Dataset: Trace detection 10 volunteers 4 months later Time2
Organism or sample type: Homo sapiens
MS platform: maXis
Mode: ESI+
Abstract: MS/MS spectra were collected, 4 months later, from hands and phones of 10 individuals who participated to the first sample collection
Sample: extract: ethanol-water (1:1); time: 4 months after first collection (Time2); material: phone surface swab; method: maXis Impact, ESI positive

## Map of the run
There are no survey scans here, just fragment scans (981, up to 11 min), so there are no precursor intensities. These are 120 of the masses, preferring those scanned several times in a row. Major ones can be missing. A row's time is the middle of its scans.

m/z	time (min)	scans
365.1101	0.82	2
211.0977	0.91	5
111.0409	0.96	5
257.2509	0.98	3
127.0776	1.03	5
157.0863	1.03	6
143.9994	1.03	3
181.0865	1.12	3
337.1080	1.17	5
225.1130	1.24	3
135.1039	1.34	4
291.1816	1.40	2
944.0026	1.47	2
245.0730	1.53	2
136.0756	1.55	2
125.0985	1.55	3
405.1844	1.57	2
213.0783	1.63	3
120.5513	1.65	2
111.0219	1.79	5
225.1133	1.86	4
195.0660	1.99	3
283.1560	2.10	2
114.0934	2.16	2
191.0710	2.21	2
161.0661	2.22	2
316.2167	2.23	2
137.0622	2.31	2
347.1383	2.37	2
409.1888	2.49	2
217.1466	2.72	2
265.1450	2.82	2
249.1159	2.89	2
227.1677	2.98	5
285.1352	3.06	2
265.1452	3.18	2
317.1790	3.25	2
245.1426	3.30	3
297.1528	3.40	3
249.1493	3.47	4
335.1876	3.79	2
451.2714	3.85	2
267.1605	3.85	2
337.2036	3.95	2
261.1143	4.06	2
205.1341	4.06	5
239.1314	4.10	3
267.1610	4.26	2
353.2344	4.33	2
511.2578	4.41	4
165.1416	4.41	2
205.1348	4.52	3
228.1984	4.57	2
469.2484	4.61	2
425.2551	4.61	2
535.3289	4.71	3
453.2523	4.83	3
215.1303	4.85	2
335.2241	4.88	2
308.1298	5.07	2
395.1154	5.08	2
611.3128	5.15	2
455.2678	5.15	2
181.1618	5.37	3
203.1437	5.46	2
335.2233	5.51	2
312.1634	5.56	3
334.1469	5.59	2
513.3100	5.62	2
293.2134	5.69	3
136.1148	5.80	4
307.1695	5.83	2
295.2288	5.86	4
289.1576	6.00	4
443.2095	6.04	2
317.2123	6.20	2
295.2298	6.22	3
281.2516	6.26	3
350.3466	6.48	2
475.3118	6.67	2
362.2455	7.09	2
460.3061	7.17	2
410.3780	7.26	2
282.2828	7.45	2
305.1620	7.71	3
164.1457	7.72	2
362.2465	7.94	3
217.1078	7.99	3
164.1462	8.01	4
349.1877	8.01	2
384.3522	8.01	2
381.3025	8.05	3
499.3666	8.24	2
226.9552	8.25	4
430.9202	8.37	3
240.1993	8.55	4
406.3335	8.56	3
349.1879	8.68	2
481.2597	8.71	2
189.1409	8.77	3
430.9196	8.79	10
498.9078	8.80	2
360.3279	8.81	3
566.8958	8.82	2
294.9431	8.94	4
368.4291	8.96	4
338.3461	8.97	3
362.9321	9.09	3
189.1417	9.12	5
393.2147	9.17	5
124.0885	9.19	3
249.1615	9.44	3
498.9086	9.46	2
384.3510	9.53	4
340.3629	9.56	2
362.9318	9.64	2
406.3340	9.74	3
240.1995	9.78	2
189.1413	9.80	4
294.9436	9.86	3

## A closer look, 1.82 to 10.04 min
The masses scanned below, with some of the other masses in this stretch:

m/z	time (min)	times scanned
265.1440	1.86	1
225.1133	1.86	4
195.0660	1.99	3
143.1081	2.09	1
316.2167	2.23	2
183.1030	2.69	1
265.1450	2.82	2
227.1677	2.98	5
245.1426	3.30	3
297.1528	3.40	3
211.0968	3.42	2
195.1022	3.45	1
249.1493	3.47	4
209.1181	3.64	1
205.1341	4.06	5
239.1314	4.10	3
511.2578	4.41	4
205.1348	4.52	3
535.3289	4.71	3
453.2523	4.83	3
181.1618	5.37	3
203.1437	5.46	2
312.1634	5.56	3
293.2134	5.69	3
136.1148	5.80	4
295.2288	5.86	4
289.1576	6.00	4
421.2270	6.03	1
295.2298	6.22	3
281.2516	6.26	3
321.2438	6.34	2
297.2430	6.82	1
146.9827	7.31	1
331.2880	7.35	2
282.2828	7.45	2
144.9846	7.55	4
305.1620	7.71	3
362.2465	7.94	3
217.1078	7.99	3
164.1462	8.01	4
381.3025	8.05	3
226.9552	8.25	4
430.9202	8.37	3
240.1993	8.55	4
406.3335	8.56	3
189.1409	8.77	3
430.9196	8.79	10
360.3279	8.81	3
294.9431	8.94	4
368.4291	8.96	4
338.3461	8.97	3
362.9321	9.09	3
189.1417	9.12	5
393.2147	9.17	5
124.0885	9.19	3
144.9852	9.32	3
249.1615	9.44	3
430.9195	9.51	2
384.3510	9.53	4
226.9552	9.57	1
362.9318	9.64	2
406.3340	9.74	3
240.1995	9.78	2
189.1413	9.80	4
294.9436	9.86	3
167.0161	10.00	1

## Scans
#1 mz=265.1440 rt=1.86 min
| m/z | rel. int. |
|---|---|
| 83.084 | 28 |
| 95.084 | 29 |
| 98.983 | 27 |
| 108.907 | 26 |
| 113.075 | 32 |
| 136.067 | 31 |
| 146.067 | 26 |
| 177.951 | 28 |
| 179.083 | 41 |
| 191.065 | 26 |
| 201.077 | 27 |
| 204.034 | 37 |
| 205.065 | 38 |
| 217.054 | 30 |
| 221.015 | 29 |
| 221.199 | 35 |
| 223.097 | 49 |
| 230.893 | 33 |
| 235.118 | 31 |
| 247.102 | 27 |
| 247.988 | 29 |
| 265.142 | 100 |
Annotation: Ion formula probably C15H21O4+. Much of the strong signal is not assigned to this ion.

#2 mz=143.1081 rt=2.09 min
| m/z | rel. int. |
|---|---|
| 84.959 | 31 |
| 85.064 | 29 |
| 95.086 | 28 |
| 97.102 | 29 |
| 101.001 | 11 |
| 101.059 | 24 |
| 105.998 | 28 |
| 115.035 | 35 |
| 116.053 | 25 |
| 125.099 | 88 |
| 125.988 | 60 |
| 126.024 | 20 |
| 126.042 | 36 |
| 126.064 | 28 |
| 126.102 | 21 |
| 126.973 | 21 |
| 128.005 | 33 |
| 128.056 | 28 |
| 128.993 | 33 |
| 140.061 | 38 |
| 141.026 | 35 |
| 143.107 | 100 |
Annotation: Ion formula probably C8H15O2+. Much of the strong signal is not assigned to this ion.

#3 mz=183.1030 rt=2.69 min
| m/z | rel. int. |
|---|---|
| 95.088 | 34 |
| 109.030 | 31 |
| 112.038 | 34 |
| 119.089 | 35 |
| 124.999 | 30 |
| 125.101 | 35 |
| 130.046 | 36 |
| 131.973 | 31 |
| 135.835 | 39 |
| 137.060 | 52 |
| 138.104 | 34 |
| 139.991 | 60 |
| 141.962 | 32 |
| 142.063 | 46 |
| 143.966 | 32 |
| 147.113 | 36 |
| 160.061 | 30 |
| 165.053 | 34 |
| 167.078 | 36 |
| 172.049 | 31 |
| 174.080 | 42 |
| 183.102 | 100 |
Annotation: Ion formula probably C10H15O3+. Much of the strong signal is not assigned to this ion.

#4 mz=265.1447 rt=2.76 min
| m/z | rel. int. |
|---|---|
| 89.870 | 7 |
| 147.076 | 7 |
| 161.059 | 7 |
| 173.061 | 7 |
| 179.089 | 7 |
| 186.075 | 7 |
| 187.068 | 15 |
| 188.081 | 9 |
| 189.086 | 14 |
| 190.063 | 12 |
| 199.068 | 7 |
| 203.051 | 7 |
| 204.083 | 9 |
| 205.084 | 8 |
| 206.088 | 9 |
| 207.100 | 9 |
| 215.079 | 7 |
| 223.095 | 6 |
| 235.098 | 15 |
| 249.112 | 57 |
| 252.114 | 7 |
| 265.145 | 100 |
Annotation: Ion formula probably C15H21O4+. This scan alone may not settle the call.

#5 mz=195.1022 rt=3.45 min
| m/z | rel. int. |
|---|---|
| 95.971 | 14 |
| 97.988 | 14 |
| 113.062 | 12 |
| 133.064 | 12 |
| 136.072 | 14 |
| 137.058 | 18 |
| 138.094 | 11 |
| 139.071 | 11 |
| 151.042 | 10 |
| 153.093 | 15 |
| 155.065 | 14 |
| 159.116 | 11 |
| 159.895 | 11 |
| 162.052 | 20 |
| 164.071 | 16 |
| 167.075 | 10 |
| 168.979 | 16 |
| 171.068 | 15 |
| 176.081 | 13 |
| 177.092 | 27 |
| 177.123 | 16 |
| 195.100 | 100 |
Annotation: Ion formula probably C11H15O3+. Much of the strong signal is not assigned to this ion.

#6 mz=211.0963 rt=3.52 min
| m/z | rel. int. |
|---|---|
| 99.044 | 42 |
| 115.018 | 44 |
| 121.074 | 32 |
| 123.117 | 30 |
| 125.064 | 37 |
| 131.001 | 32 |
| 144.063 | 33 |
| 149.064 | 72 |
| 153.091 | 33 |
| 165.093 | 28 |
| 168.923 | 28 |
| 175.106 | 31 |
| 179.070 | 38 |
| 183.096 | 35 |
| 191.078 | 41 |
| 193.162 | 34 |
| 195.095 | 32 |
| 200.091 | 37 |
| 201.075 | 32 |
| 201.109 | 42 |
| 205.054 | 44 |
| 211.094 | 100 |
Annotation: Ion formula probably C11H15O4+. This scan alone may not settle the call. Much of the strong signal is not assigned to this ion.

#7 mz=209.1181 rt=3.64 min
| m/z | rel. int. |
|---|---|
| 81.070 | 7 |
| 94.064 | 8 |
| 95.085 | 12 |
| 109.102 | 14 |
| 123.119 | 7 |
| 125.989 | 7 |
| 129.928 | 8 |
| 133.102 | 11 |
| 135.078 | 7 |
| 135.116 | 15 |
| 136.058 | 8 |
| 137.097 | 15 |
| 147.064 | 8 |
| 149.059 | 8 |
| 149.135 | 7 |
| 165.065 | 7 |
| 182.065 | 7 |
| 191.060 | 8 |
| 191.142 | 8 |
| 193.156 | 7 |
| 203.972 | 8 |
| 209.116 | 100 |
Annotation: Ion formula probably C12H17O3+.

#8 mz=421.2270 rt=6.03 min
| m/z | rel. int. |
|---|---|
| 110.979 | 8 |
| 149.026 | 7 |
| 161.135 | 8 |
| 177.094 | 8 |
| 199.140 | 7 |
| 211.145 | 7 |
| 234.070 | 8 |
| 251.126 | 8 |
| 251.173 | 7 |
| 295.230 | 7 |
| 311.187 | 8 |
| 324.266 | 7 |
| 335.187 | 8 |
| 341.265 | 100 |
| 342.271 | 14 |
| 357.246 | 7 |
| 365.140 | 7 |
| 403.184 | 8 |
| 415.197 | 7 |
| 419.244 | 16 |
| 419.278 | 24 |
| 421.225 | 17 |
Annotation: [M+Na]+ of C18H39O7P; a weak lead is Tri(butoxyethyl)phosphate, CCCCOCCOP(=O)(OCCOCCCC)OCCOCCCC or something close to it. This scan alone may not settle the call. (p = 0.66).
Peak assignments: m/z 341.265 C18H38NaO4+ (HPO3 lost)
Ranked candidates for C18H39O7P [M+Na]+: Tri(butoxyethyl)phosphate, CCCCOCCOP(=O)(OCCOCCCC)OCCOCCCC 0.45; 2-[2-(2-dodecoxyethoxy)ethoxy]ethyl dihydrogen phosphate, CCCCCCCCCCCCOCCOCCOCCOP(=O)(O)O 0.03; none of these 0.52

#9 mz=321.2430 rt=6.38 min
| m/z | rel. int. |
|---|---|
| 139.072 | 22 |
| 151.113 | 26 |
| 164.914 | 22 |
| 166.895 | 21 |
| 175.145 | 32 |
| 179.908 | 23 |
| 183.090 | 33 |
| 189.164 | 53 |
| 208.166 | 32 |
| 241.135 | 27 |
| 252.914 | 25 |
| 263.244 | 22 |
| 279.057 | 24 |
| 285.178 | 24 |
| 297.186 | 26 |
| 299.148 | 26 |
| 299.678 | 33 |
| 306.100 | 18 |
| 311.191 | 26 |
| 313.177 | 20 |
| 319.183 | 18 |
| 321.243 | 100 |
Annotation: Ion formula probably C20H33O3+. Much of the strong signal is not assigned to this ion.

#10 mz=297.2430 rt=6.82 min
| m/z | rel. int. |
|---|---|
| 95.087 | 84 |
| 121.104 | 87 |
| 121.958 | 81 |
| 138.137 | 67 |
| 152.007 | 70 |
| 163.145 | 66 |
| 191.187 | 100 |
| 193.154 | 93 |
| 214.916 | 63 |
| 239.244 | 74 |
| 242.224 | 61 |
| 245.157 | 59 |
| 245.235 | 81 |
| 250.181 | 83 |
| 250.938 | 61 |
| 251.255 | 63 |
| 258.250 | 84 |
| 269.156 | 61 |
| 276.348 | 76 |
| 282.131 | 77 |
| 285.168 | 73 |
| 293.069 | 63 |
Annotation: Ion formula probably C18H33O3+. This scan alone may not settle the call. Much of the strong signal is not assigned to this ion.

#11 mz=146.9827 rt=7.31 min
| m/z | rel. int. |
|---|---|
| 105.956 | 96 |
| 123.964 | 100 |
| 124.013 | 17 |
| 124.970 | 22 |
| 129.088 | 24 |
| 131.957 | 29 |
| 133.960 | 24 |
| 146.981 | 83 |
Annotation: Likely inorganic or metal-containing ion. (p = 0.80)

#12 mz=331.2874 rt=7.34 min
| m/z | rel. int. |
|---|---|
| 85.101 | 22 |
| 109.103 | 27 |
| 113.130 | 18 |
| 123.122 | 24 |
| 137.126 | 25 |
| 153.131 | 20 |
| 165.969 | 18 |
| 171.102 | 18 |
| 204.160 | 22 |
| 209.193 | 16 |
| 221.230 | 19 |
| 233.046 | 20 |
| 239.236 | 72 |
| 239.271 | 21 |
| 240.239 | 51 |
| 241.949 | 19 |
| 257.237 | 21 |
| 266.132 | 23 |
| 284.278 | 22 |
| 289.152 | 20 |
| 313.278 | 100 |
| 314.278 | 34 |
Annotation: Ion formula probably C19H39O4+.

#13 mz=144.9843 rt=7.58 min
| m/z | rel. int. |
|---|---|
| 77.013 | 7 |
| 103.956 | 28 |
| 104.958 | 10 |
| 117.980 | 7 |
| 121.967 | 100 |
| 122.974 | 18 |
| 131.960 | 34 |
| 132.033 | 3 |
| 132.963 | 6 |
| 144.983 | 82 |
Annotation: Ion formula probably C5H2N2NaS+. Much of the strong signal is not assigned to this ion.

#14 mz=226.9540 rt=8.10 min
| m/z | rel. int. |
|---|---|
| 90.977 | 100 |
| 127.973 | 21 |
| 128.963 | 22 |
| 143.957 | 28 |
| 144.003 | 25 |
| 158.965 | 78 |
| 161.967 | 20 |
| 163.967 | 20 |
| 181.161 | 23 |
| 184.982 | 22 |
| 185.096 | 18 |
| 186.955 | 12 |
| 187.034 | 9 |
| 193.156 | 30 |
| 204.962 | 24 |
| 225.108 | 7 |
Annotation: Likely salt cluster ion. This scan alone may not settle the call. (p = 0.71)

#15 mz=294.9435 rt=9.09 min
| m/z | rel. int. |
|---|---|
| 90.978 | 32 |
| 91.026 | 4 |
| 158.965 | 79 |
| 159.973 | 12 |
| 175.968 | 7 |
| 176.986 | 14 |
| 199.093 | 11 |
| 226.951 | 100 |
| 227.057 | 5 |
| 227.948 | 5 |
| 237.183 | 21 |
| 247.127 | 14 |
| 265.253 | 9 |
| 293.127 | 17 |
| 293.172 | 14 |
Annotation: Likely inorganic or metal-containing ion. (p = 0.80)

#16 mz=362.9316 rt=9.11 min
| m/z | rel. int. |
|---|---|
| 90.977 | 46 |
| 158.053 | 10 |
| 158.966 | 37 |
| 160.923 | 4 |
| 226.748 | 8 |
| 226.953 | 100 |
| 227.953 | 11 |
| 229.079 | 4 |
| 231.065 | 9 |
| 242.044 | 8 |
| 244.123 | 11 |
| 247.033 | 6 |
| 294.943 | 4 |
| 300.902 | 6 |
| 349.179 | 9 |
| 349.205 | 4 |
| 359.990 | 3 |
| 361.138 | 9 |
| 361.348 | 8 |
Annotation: Likely salt cluster ion: C2H9O10SNa6+. This scan alone may not settle the call. (p = 0.93)

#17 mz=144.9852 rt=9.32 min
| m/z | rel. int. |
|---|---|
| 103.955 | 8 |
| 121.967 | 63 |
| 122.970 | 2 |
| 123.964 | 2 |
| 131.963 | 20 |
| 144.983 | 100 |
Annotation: Ion formula probably C5H2N2NaS+.

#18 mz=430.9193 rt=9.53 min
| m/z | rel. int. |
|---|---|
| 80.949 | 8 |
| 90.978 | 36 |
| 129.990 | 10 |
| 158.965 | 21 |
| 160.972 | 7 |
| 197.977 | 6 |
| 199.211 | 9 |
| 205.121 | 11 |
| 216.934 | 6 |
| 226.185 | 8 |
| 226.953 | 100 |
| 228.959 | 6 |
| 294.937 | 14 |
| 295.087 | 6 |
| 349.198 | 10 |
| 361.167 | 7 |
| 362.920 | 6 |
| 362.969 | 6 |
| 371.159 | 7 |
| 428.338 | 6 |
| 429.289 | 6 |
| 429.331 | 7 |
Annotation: Likely inorganic or metal-containing ion. This scan alone may not settle the call. (p = 0.62)

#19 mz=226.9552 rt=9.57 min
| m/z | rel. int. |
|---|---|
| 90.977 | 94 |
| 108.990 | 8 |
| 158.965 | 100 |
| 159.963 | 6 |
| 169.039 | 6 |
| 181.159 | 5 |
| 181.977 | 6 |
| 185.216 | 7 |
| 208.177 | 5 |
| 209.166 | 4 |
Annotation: Likely inorganic or metal-containing ion. This scan alone may not settle the call. (p = 0.75)

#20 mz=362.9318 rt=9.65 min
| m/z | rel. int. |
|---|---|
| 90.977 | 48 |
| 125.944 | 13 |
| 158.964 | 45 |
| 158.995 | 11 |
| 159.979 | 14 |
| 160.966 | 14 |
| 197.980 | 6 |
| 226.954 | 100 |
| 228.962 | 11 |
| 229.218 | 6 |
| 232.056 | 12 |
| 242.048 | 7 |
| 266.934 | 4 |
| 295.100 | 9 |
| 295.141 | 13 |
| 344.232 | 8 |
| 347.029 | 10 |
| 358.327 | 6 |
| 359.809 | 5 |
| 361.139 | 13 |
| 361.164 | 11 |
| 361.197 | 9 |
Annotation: Likely salt cluster ion: C2H9O10SNa6+. This scan alone may not settle the call. (p = 0.86)

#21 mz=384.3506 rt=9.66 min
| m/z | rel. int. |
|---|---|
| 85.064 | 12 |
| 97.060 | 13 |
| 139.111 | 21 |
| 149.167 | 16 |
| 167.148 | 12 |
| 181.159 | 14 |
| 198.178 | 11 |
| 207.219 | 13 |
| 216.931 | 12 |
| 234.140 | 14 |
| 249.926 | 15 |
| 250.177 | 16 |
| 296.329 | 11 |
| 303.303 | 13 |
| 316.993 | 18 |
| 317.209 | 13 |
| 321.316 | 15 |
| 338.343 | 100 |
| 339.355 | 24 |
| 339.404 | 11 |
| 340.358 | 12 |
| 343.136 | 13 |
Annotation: Ion formula probably C23H46NO3+.

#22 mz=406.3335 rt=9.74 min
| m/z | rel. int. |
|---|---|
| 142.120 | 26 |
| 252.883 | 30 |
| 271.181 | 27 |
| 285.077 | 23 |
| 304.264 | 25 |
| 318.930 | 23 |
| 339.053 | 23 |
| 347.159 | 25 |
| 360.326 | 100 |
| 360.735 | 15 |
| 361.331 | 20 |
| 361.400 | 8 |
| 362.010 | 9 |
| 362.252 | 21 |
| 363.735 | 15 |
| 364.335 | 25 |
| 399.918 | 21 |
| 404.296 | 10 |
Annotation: Ion formula probably C25H44NO3+. This scan alone may not settle the call.

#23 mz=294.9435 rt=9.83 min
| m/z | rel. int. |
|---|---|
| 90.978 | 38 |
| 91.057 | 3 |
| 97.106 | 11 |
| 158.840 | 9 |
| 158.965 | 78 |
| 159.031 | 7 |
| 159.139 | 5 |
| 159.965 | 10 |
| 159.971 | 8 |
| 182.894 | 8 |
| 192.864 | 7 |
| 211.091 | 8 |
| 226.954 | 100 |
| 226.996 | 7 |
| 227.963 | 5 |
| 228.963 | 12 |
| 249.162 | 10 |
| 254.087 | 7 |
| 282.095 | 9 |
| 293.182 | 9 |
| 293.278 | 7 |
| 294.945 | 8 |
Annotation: Likely inorganic or metal-containing ion. (p = 0.80)

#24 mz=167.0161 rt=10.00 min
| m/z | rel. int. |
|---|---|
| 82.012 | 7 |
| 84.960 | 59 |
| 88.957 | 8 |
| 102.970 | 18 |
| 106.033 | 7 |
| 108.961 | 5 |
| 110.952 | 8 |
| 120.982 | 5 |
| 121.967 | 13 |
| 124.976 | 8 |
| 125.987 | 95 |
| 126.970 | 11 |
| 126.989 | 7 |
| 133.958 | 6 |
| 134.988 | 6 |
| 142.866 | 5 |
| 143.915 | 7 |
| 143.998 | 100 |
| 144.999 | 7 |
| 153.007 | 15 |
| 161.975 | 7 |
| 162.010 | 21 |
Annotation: Likely inorganic or metal-containing ion. (p = 0.80)

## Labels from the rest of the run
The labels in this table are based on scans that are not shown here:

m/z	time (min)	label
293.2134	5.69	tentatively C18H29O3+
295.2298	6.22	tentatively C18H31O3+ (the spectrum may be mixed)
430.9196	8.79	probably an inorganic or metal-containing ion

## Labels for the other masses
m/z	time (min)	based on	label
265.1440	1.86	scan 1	tentatively C15H21O4+ (the spectrum may be mixed)
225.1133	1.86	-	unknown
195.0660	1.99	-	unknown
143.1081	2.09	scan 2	tentatively C8H15O2+ (the spectrum may be mixed)
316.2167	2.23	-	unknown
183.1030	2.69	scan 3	tentatively C10H15O3+ (the spectrum may be mixed)
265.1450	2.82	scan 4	tentatively C15H21O4+
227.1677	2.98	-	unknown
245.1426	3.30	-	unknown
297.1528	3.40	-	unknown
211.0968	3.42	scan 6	tentatively C11H15O4+ (the spectrum may be mixed)
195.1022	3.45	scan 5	tentatively C11H15O3+ (the spectrum may be mixed)
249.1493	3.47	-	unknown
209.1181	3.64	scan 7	tentatively C12H17O3+
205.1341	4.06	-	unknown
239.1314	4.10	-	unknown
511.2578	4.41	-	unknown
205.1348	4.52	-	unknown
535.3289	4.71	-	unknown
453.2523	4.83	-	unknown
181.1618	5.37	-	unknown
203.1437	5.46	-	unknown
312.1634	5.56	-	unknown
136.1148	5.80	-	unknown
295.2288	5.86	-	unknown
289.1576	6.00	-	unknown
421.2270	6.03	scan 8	tentatively Tri(butoxyethyl)phosphate or an isomer, C18H39O7P [M+Na]+, usually a lab contaminant
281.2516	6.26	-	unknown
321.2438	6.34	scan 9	tentatively C20H33O3+ (the spectrum may be mixed)
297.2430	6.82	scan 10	tentatively C18H33O3+ (the spectrum may be mixed)
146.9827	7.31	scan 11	probably an inorganic or metal-containing ion
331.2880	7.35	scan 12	tentatively C19H39O4+
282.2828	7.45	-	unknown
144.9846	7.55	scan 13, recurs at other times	tentatively C5H2N2NaS+ (the spectrum may be mixed) (perhaps background, or a peak's tail)
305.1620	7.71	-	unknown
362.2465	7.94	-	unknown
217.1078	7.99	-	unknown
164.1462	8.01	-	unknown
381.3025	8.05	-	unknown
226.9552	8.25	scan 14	probably a salt cluster ion
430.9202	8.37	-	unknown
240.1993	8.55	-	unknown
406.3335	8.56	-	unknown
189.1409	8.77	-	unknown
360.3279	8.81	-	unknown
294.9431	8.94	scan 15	probably an inorganic or metal-containing ion
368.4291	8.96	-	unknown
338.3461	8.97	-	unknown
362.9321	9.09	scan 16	probably a salt cluster ion
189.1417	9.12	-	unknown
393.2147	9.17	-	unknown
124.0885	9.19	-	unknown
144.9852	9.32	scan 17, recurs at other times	tentatively C5H2N2NaS+ (perhaps background, or a peak's tail)
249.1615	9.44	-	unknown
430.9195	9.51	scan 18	probably an inorganic or metal-containing ion
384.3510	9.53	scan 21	tentatively C23H46NO3+
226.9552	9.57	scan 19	probably an inorganic or metal-containing ion
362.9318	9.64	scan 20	probably a salt cluster ion
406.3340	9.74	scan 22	tentatively C25H44NO3+
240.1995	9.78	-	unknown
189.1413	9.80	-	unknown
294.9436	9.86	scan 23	probably an inorganic or metal-containing ion
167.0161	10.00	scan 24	probably an inorganic or metal-containing ion